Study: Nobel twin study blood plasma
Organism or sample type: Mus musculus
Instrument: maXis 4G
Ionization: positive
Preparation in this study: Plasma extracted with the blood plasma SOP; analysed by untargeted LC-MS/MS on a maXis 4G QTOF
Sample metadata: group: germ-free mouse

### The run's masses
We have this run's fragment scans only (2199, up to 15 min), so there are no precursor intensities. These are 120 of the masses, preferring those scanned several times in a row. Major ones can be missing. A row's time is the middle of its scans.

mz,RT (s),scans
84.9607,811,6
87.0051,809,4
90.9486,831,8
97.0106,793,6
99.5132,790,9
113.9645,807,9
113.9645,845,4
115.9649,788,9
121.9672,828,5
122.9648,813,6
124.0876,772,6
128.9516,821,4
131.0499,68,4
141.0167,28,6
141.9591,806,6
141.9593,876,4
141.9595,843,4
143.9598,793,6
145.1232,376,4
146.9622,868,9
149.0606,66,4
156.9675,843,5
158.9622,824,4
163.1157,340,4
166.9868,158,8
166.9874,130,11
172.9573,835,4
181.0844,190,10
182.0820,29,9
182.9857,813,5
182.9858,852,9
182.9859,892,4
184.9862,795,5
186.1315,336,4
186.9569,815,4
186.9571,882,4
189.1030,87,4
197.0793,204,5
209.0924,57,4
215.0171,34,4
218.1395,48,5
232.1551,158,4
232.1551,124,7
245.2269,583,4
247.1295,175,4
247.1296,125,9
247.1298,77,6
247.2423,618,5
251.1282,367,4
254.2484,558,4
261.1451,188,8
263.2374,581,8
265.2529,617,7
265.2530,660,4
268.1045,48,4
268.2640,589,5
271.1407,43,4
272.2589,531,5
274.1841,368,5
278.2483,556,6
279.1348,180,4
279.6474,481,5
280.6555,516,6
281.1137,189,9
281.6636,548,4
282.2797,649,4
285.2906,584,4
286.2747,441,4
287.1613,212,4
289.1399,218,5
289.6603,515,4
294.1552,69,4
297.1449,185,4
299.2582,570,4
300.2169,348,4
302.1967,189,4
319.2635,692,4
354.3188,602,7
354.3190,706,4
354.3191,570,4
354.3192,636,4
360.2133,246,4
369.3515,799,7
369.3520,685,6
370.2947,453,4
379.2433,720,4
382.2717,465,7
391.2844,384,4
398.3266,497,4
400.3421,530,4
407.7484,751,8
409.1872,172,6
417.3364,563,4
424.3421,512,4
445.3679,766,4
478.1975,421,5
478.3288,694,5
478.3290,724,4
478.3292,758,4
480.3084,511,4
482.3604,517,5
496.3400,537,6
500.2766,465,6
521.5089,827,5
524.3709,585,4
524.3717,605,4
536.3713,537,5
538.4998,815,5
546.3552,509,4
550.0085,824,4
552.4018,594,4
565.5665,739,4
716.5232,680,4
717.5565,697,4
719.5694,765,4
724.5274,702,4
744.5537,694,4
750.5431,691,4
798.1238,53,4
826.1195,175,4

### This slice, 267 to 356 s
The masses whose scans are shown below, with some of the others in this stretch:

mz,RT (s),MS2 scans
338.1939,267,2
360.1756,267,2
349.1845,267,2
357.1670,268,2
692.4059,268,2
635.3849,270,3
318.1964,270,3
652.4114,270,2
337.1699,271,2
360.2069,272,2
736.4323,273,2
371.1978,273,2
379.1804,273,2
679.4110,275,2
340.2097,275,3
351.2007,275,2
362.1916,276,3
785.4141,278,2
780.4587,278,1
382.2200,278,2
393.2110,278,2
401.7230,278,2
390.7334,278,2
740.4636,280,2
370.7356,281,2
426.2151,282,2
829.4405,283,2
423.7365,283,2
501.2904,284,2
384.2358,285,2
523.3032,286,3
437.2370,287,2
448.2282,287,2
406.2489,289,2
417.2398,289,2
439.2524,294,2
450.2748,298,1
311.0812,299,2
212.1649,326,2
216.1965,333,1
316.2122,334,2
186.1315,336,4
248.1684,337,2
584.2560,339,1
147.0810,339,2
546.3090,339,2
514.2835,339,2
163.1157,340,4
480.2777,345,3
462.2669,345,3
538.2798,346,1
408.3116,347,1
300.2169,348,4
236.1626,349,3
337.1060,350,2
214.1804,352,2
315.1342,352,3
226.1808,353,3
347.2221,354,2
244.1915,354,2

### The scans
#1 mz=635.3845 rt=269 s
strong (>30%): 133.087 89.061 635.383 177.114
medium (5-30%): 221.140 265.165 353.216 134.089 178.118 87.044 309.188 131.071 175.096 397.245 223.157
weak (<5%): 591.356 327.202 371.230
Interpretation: By mass alone: 131.071 C6H11O3+, 89.061 C4H9O2+. No formula scored well. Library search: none.

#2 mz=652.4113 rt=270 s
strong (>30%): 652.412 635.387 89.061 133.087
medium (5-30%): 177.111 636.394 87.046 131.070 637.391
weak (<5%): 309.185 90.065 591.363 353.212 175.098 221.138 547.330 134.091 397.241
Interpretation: Formula C28H58O15, ion [M+NH4]+. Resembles HO-PEG14-OH (OCCOCCOCCOCCOCCOCCOCCOCCOCCOCCOCCOCCOCCOCCO) but not peak for peak; possibly an isomer.
Assigned peaks: 87.046 C4H7O2+; 89.061 C4H9O2+; 131.070 C6H11O3+; 133.087 C6H13O3+; 175.098 C8H15O4+; 353.212 C23H29O3+; 635.387 C28H59O15+ (NH3 lost); 652.412 precursor

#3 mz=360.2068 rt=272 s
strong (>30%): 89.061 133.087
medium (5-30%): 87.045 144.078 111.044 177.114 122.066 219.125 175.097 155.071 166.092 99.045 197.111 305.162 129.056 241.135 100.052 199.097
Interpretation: By mass alone: 129.056 C6H9O3+, 89.061 C4H9O2+, 87.045 C4H7O2+. No formula scored well. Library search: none.

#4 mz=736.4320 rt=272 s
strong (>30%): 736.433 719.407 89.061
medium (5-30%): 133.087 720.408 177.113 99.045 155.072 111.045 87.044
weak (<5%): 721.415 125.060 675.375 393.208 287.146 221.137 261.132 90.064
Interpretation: Tentative composition C32H66NO17+.
Assigned peaks: 87.044 C4H7O2+; 89.061 C4H9O2+; 99.045 C5H7O2+; 111.045 C6H7O2+; 125.060 C7H9O2+; 133.087 C6H13O3+; 155.072 C8H11O3+; 177.113 C8H17O4+; 287.146 C21H19O+; 393.208 C25H29O4+; 719.407 C32H63O17+ (NH3 lost); 736.433 precursor

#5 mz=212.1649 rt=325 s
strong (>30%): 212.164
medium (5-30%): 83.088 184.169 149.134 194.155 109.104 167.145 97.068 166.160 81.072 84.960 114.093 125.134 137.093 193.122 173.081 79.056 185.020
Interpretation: The ion is C12H22NO2+.

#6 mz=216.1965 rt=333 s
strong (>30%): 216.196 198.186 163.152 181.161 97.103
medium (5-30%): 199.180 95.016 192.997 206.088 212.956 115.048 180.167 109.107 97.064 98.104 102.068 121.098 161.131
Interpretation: The ion is C12H26NO2+.

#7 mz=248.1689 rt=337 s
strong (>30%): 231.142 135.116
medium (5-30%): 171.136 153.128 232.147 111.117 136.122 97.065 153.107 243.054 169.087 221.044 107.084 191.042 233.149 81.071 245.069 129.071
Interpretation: By mass alone: 111.117 C8H15+. No formula scored well. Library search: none.

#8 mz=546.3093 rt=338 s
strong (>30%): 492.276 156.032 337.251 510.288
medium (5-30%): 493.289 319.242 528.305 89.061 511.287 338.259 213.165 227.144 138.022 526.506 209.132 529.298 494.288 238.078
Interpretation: The ion is C27H48NO8S+. This scan alone may not settle the call.

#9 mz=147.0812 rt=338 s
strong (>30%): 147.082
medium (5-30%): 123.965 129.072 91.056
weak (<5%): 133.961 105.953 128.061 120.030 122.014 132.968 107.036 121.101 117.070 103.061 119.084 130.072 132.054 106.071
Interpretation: Ion C10H11O+, likely [M+H]+ of C10H10O; structure open.

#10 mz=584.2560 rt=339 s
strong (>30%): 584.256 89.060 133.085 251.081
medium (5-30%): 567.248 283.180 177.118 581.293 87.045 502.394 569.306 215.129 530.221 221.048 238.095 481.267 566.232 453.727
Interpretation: By mass alone: 89.060 C4H9O2+, 87.045 C4H7O2+. No formula scored well. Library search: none.

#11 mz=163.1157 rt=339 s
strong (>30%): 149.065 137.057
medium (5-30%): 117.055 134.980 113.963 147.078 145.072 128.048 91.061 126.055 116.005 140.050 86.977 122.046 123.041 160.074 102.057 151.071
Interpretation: No formula scored well. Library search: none.

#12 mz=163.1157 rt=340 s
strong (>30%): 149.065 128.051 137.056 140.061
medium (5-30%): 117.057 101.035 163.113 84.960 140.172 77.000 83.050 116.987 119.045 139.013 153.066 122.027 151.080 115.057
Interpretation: No formula scored well. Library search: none.

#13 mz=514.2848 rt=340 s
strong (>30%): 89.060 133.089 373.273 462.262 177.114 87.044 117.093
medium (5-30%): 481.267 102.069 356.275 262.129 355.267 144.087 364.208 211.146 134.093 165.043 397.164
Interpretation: Tentative composition C26H44NO7S+. This scan alone may not settle the call.

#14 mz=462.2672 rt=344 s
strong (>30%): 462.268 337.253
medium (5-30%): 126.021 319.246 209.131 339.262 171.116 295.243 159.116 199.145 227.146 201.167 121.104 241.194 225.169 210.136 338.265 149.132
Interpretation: Tentative composition C26H40NO4S+.
Assigned peaks: 225.169 C14H25S+; 295.243 C22H31+; 319.246 C21H35S+; 337.253 C24H33O+; 462.268 precursor

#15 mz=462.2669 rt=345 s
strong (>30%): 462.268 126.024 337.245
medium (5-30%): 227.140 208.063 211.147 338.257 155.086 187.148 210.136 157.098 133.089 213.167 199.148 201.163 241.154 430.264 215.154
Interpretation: The ion is C26H40NO4S+. This scan alone may not settle the call.

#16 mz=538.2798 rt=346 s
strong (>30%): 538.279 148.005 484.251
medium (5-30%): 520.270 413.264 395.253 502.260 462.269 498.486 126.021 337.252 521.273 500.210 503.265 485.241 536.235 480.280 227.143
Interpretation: Formula C26H45NO7S, ion [M+Na]+. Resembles Taurocholic acid (C12(C)CCC(O)CC1CC(O)C1C2CC(O)C2(C)C(C(C)CCC(=O)NCCS(=O)(=O)O)CCC12) but not peak for peak; possibly an isomer. The isomer taurohyocholic acid (CC(CCC(=O)NCCS(=O)(=O)O)C1CCC2C3C(O)C(O)C4CC(O)CCC4(C)C3CCC12C) fits about as well.
Assigned peaks: 148.005 C2H7NNaO3S+; 337.252 C22H34NaO+; 395.253 C22H37NO3S+•; 413.264 C22H39NO4S+•; 520.270 C26H43NNaO6S+ (H2O lost); 538.279 precursor

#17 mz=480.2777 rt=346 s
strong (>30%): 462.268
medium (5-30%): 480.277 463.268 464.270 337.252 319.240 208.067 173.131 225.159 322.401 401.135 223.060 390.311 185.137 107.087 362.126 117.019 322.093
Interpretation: Comes out with scan 16, and together they fit one molecule, C26H45NO7S, as [M+Na]+ there and [M+H-2H2O]+ here. That would make the ion C26H42NO5S+.
Assigned peaks: 107.087 C8H11+; 117.019 C4H5O4+; 185.137 C11H21S+; 462.268 C26H40NO4S+ (H2O lost); 480.277 precursor

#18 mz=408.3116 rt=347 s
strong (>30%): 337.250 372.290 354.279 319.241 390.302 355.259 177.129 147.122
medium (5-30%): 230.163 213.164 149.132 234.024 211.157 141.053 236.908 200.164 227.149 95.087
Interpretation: The ion is C24H42NO4+.

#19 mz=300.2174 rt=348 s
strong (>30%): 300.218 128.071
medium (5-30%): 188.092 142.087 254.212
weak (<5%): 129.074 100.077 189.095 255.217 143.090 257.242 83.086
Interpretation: Ion C16H30NO4+, likely [M+H]+ of C16H29NO4; structure open. Class: Carboxylic acids and derivatives.
Structure candidates for C16H29NO4 [M+H]+, most likely first: 4-(2-ethylhexoxy)-4-oxo-2-pyrrolidin-1-ylbutanoic acid, CCCCC(CC)COC(=O)CC(C(=O)O)N1CCCC1 (16%); CCCCC(CC)COC(=O)CCN1CCCC1C(=O)O (in silico) (8%); none of these (76%)
Assigned peaks: 100.077 C5H10NO+; 128.071 C6H10NO2+; 142.087 C7H12NO2+; 188.092 C8H14NO4+; 254.212 C15H28NO2+ (CH2O2 lost); 300.218 precursor

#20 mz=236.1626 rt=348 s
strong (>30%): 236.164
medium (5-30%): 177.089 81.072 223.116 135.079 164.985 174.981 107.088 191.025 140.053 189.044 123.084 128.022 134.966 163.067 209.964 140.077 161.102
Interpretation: Tentative composition C12H23NNaO2+. This ion alone may not settle the call. Much of the strong signal is not assigned to this ion.

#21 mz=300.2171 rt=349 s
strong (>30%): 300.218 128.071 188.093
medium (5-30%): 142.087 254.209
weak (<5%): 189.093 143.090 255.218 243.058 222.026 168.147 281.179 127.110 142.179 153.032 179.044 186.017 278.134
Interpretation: Tentative composition C16H30NO4+. This scan alone may not settle the call.
Assigned peaks: 128.071 C6H10NO2+; 142.087 C7H12NO2+; 188.093 C8H14NO4+; 300.218 precursor

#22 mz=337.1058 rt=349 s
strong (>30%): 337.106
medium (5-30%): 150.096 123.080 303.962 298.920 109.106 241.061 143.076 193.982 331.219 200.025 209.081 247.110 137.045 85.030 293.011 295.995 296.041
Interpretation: By mass alone: 85.030 C4H5O2+. No formula scored well. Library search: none.

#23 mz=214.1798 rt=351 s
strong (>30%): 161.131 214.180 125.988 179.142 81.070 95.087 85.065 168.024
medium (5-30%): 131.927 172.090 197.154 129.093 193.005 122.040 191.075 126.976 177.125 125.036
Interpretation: The ion is C12H24NO2+. Much of the strong signal is not assigned to this ion.

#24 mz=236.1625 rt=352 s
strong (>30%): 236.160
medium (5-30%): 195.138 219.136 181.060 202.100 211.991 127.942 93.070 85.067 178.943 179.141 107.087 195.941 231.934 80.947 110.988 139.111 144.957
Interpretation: Mass differences fit NH3 to 219.136. No formula scored well. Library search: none.

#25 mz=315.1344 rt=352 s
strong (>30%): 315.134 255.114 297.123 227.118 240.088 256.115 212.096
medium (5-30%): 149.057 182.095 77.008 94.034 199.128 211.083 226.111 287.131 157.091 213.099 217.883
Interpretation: Mass differences fit C2H4O2 to 255.114. No formula scored well. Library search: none.

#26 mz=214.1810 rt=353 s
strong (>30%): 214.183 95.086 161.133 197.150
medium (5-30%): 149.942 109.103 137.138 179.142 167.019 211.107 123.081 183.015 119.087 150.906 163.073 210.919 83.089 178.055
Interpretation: Tentative composition C12H24NO2+.

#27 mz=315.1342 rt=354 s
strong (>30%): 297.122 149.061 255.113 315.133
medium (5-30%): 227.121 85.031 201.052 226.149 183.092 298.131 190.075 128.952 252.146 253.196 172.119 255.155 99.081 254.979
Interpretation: Tentative composition C17H19N2O4+.

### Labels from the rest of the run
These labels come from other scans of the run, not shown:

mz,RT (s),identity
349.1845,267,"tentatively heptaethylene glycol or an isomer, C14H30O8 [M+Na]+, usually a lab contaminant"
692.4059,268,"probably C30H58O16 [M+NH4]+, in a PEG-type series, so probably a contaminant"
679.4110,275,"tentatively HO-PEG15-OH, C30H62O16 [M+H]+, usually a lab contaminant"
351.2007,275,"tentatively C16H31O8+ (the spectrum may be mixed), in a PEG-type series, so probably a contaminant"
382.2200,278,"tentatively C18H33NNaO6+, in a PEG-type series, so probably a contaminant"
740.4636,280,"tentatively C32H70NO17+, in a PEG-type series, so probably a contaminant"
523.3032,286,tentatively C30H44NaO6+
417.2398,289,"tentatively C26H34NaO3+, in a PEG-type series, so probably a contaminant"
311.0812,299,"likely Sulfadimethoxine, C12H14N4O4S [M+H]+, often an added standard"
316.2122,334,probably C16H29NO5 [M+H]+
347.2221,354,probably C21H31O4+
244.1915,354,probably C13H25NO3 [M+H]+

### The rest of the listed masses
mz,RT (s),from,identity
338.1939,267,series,"probably an ethoxylated polymer, one of a series 44.026 Da apart in neutral mass"
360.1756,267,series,"probably an ethoxylated polymer, one of a series 44.026 Da apart in neutral mass"
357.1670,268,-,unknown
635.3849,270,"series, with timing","probably [M+H]+ of the molecule that gives 652.4114 (tentatively HO-PEG14-OH or an isomer), usually a lab contaminant"
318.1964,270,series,"probably an ethoxylated polymer, one of a series 44.026 Da apart in neutral mass"
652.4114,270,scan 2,"tentatively HO-PEG14-OH or an isomer, C28H58O15 [M+NH4]+, usually a lab contaminant"
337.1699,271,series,"probably an ethoxylated polymer, one of a series 44.026 Da apart in neutral mass"
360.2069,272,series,"probably an ethoxylated polymer, one of a series 44.026 Da apart in neutral mass"
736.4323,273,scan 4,"tentatively C32H66NO17+, in a PEG-type series, so probably a contaminant"
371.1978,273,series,"probably an ethoxylated polymer, one of a series 44.026 Da apart in neutral mass"
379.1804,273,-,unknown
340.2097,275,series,"probably an ethoxylated polymer, one of a series 44.026 Da apart in neutral mass"
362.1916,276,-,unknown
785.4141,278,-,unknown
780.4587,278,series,"probably an ethoxylated polymer, one of a series 44.026 Da apart in neutral mass"
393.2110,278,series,"probably an ethoxylated polymer, one of a series 44.026 Da apart in neutral mass"
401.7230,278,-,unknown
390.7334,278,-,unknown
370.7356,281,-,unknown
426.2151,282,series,"probably an ethoxylated polymer, one of a series 44.026 Da apart in neutral mass"
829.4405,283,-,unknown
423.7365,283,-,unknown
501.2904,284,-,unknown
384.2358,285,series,"probably an ethoxylated polymer, one of a series 44.026 Da apart in neutral mass"
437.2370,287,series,"probably an ethoxylated polymer, one of a series 44.026 Da apart in neutral mass"
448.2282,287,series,"probably an ethoxylated polymer, one of a series 44.026 Da apart in neutral mass"
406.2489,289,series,"probably an ethoxylated polymer, one of a series 44.026 Da apart in neutral mass"
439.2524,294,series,"probably an ethoxylated polymer, one of a series 44.026 Da apart in neutral mass"
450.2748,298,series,"probably an ethoxylated polymer, one of a series 44.026 Da apart in neutral mass"
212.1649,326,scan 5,probably C12H22NO2+
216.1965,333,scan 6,probably C12H26NO2+
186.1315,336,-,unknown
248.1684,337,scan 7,unknown
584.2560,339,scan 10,unknown
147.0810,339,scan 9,probably C10H10O [M+H]+
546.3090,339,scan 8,probably C27H48NO8S+
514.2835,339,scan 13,tentatively C26H44NO7S+
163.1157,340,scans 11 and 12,unknown
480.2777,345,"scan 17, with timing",probably [M+H-2H2O]+ of the molecule that gives 538.2798 (tentatively Taurocholic acid or an isomer)
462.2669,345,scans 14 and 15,tentatively C26H40NO4S+
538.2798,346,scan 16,"tentatively Taurocholic acid or an isomer, C26H45NO7S [M+Na]+"
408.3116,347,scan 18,probably C24H42NO4+
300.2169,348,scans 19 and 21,probably C16H29NO4 [M+H]+
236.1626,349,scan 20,tentatively C12H23NNaO2+ (the spectrum may be mixed)
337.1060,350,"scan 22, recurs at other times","unknown (perhaps background, or a peak's tail)"
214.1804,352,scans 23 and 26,probably C12H24NO2+ (the spectrum may be mixed)
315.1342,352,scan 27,tentatively C17H19N2O4+
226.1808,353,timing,probably [M+H-H2O]+ of the molecule that gives 244.1915 (C13H25NO3)

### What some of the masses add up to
- At 270 s, 2 masses probably come from one molecule, tentatively HO-PEG14-OH or an isomer (C28H58O15), usually a lab contaminant: 652.4114 [M+NH4]+ and 635.3849 [M+H]+.
- At 346 s, 2 masses probably come from one molecule, tentatively Taurocholic acid or an isomer (C26H45NO7S): 538.2798 [M+Na]+ and 480.2777 [M+H-2H2O]+.
- At 354 s, 2 masses probably come from one molecule, C13H25NO3: 244.1915 [M+H]+ and 226.1808 [M+H-H2O]+.